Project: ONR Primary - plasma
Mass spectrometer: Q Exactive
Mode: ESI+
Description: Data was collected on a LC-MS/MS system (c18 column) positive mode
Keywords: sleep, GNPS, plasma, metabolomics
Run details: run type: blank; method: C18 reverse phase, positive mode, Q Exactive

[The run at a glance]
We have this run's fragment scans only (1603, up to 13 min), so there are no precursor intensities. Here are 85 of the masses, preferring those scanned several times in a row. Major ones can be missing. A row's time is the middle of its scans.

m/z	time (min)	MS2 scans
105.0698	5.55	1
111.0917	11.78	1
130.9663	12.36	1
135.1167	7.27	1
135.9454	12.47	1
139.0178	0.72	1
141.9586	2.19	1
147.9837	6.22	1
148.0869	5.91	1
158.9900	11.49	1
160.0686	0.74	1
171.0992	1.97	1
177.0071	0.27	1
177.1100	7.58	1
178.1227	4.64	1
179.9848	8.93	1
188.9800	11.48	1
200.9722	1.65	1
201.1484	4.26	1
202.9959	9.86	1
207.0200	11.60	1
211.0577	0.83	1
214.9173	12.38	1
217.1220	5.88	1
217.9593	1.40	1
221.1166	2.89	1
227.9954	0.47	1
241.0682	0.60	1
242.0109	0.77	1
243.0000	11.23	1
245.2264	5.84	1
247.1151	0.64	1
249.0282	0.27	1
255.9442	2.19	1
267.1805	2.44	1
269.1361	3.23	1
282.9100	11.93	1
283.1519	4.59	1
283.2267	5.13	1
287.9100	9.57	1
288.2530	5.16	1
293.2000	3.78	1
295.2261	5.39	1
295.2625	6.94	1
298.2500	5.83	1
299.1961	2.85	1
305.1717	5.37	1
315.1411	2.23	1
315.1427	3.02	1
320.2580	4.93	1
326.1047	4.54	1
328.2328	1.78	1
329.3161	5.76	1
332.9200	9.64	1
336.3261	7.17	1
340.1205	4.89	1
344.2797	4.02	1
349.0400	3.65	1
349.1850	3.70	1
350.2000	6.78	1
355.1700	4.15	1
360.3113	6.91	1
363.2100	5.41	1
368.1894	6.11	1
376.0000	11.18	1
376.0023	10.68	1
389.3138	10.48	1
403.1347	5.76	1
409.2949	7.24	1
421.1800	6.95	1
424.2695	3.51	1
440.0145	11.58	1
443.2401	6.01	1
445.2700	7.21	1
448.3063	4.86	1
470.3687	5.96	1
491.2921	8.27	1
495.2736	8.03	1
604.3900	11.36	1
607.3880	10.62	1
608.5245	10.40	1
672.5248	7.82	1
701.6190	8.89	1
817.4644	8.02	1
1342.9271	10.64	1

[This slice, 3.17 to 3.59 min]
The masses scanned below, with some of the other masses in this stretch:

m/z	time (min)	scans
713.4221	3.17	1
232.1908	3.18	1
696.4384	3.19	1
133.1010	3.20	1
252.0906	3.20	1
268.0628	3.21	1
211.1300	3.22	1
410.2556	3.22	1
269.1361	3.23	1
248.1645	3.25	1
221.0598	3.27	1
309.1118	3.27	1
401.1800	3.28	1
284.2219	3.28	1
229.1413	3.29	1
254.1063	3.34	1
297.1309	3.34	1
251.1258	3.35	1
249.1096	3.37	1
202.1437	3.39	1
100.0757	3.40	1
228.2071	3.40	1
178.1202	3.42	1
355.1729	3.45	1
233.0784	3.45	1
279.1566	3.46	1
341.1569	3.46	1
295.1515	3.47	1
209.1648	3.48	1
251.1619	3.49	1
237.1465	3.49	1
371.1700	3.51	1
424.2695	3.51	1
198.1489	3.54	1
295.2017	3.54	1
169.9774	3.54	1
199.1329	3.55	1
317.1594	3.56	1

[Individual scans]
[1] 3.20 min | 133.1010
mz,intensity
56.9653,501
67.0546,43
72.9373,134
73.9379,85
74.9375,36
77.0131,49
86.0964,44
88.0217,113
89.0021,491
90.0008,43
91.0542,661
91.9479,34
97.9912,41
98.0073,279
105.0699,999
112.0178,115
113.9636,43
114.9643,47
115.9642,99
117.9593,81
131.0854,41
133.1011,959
Ion formula C10H13+; adduct and structure open.
Assigned peaks:
  67.0546 C5H7+ (C5H6 lost)
  91.0542 C7H7+ (C3H6 lost)
  105.0699 C8H9+ (C2H4 lost)
  133.1011 C10H13+ (precursor)

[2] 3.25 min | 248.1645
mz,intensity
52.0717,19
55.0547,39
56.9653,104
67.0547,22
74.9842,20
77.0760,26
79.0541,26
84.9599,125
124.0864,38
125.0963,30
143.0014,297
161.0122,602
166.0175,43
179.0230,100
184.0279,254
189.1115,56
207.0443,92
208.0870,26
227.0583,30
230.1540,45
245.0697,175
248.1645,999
Tentative composition C15H22NO2+. Much of the strong signal is not assigned to this ion.

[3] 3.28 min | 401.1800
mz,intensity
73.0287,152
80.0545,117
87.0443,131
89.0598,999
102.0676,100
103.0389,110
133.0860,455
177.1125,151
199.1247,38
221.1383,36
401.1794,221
Formula candidates: C19H29O9+, score 0.80. Top candidate: [M+H]+ of C19H28O9. Under C19H29O9+: peaks explained: 177.1125 C8H17O4+, 133.0860 C6H13O3+, 103.0389 C4H7O3+, 89.0598 C4H9O2+, 87.0443 C4H7O2+, 73.0287 C3H5O2+.

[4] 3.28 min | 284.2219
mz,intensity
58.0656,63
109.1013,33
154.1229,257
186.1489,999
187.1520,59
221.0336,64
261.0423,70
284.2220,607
Formula candidates: C16H30NO3+, score 0.78. Top candidate: [M+H]+ of C16H29NO3. Under C16H30NO3+: assigned ions: 186.1489 C10H20NO2+, 154.1229 C9H16NO+, 58.0656 C3H8N+.

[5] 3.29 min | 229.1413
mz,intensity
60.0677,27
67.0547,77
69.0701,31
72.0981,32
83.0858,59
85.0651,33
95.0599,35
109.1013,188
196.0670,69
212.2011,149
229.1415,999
By mass alone: 95.0599 C5H7N2+.

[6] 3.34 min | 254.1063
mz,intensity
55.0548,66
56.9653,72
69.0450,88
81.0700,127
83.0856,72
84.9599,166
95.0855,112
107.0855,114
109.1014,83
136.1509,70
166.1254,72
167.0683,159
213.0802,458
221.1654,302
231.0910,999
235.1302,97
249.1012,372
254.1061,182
Likely metal adduct ion.

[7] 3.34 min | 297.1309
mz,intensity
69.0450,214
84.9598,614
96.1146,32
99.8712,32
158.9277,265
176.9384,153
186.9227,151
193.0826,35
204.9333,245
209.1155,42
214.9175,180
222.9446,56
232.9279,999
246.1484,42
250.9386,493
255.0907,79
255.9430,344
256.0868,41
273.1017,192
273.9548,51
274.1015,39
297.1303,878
Likely inorganic or metal-containing ion.

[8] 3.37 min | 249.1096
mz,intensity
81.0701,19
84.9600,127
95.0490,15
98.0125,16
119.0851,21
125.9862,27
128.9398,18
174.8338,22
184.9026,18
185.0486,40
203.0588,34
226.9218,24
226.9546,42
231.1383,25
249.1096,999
By mass alone: 119.0851 C9H11+, 81.0701 C6H9+.

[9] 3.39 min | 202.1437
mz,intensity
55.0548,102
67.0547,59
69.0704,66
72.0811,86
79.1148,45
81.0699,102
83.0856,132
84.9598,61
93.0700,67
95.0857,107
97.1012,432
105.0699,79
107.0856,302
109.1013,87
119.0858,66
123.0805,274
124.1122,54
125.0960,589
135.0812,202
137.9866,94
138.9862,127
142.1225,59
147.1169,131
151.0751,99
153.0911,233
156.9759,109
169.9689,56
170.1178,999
C10H20NO3+; most likely C10H19NO3 as [M+H]+. No structure assigned. Class: Fatty Acyls.
Chance of each structure for C10H19NO3 [M+H]+:
  methyl 9-amino-9-oxononanoate, COC(=O)CCCCCCCC(N)=O 0.42
  10-amino-10-oxodecanoic acid, NC(=O)CCCCCCCCC(=O)O 0.03
  8-amino-3,6-dimethyl-8-oxooctanoic acid, CC(CCC(C)CC(=O)O)CC(N)=O 0.03
  none of these 0.52
Assigned peaks:
  55.0548 C4H7+
  67.0547 C5H7+
  69.0704 C5H9+
  72.0811 C4H10N+
  81.0699 C6H9+
  83.0856 C6H11+
  93.0700 C7H9+
  95.0857 C7H11+
  97.1012 C7H13+
  105.0699 C8H9+
  107.0856 C8H11+
  109.1013 C8H13+ (C2H7NO3 lost)
  119.0858 C9H11+
  123.0805 C8H11O+
  124.1122 C8H14N+ (C2H6O3 lost)
  125.0960 C8H13O+ (C2H7NO2 lost)
  135.0812 C9H11O+
  142.1225 C8H16NO+ (C2H4O2 lost)
  153.0911 C9H13O2+
  170.1178 C9H16NO2+ (CH4O lost)

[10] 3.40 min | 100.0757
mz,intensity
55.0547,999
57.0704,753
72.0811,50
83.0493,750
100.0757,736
Ion formula C5H10NO+; adduct and structure open.
Assigned peaks:
  55.0547 C4H7+ (CH3NO lost)
  57.0704 C4H9+ (HNCO lost)
  72.0811 C4H10N+ (CO lost)
  83.0493 C5H7O+ (NH3 lost)
  100.0757 C5H10NO+ (precursor)

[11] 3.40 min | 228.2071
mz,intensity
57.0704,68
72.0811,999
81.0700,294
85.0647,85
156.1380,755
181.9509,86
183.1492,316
Ion formula C12H26N3O+; adduct and structure open.
Assigned peaks:
  57.0704 C4H9+
  72.0811 C4H10N+
  81.0700 C6H9+
  85.0647 C5H9O+
  156.1380 C9H18NO+ (C3H8N2 lost)
  183.1492 C10H19N2O+ (C2H7N lost)

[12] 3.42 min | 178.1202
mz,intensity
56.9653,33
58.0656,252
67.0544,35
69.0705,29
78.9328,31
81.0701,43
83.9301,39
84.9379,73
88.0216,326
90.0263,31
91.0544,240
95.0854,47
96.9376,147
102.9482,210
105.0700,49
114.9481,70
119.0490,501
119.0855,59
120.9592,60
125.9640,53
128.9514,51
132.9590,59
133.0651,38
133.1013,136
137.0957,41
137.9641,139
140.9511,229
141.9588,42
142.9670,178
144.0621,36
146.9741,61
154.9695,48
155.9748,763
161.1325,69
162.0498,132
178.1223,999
By mass alone: 95.0854 C7H11+, 81.0701 C6H9+, 58.0656 C3H8N+.

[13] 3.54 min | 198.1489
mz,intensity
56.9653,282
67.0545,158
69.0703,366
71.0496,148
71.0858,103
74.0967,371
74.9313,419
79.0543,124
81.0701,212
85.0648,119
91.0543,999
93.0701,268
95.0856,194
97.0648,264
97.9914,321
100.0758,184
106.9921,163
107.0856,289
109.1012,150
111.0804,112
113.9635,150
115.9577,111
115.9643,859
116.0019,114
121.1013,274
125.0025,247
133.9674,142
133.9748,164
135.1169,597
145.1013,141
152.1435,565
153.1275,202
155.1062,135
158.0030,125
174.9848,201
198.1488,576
C11H20NO2+; most likely C11H19NO2 as [M+H]+. No structure assigned.
Assigned peaks:
  67.0545 C5H7+
  69.0703 C5H9+
  71.0496 C4H7O+
  71.0858 C5H11+
  74.0967 C4H12N+
  79.0543 C6H7+
  81.0701 C6H9+
  85.0648 C5H9O+
  91.0543 C7H7+
  93.0701 C7H9+
  95.0856 C7H11+
  97.0648 C6H9O+
  100.0758 C5H10NO+ (C6H10O lost)
  107.0856 C8H11+ (C3H9NO2 lost)
  109.1012 C8H13+ (C3H7NO2 lost)
  111.0804 C7H11O+ (C4H9NO lost)
  121.1013 C9H13+ (C2H7NO2 lost)
  135.1169 C10H15+ (CH5NO2 lost)
  145.1013 C11H13+ (2 H2O + NH3 lost)
  152.1435 C10H18N+ (CH2O2 lost)
  153.1275 C10H17O+ (CH3NO lost)
  155.1062 C9H15O2+ (C2H5N lost)
  198.1488 C11H20NO2+ (precursor)

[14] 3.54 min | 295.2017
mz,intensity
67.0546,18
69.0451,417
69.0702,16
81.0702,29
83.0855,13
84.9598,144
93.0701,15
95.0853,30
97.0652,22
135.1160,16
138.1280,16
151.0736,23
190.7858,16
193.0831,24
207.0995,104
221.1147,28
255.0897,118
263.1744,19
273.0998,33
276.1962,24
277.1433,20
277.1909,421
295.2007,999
C16H27N2O3+; most likely C16H26N2O3 as [M+H]+. No structure assigned.
Assigned peaks:
  67.0546 C5H7+
  69.0451 C3H5N2+
  81.0702 C6H9+
  95.0853 C7H11+
  97.0652 C6H9O+
  263.1744 C15H23N2O2+ (CH4O lost)
  277.1909 C16H25N2O2+ (H2O lost)
  295.2007 C16H27N2O3+ (precursor)

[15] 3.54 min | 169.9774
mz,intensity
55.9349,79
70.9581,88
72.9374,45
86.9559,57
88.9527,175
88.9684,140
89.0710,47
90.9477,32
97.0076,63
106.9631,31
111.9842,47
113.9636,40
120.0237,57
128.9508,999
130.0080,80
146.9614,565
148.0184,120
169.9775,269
Likely inorganic or metal-containing ion.

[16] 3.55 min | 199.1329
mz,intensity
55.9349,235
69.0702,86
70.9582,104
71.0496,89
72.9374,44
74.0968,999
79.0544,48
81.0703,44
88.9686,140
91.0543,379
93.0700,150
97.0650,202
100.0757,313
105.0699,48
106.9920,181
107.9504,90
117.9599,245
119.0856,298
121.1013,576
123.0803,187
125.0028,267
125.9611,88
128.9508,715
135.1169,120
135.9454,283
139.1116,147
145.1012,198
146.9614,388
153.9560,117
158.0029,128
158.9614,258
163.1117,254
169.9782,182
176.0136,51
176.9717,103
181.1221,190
Tentative composition C11H19O3+. The call may need more than this one scan. Much of the strong signal is not assigned to this ion.

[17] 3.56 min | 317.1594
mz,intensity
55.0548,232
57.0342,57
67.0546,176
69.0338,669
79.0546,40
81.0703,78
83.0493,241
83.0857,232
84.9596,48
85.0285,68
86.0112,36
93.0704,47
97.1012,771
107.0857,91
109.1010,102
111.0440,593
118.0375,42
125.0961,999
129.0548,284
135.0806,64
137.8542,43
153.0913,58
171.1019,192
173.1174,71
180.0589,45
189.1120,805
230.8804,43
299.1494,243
Ion formula C15H25O7+; adduct and structure open.
Assigned peaks:
  55.0548 C4H7+
  57.0342 C3H5O+
  67.0546 C5H7+
  69.0338 C4H5O+
  79.0546 C6H7+
  81.0703 C6H9+
  83.0493 C5H7O+
  83.0857 C6H11+
  85.0285 C4H5O2+
  93.0704 C7H9+
  97.1012 C7H13+
  107.0857 C8H11+
  109.1010 C8H13+
  111.0440 C6H7O2+
  125.0961 C8H13O+
  129.0548 C6H9O3+
  135.0806 C9H11O+
  153.0913 C9H13O2+
  171.1019 C9H15O3+
  173.1174 C9H17O3+
  189.1120 C9H17O4+
  299.1494 C15H23O6+ (H2O lost)

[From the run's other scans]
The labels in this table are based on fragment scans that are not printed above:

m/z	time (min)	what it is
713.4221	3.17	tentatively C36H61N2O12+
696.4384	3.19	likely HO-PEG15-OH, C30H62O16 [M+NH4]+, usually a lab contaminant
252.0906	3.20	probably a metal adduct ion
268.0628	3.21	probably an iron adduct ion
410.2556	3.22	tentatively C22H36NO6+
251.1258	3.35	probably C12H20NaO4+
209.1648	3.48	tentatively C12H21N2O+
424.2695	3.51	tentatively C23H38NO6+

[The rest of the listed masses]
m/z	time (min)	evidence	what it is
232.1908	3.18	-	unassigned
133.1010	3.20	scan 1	C10H13+
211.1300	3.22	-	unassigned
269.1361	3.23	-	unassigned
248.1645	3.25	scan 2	tentatively C15H22NO2+ (the spectrum may be mixed)
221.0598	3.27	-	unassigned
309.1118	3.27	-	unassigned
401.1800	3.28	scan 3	unassigned
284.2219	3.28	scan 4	unassigned
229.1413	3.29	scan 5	unassigned
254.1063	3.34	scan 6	probably a metal adduct ion
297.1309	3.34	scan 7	probably an inorganic or metal-containing ion
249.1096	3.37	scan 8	unassigned
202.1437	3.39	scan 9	probably C10H19NO3 [M+H]+
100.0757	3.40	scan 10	C5H10NO+
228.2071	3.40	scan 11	C12H26N3O+
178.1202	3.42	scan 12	unassigned
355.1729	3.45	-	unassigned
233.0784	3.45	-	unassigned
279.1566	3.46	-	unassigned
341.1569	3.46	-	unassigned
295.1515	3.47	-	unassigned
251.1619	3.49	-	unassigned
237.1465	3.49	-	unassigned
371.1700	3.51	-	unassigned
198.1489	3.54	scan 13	probably C11H19NO2 [M+H]+
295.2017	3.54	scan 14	probably C16H26N2O3 [M+H]+
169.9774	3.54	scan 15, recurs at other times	probably an inorganic or metal-containing ion (perhaps background, or a peak's tail)
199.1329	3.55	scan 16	tentatively C11H19O3+ (the spectrum may be mixed)
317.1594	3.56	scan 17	C15H25O7+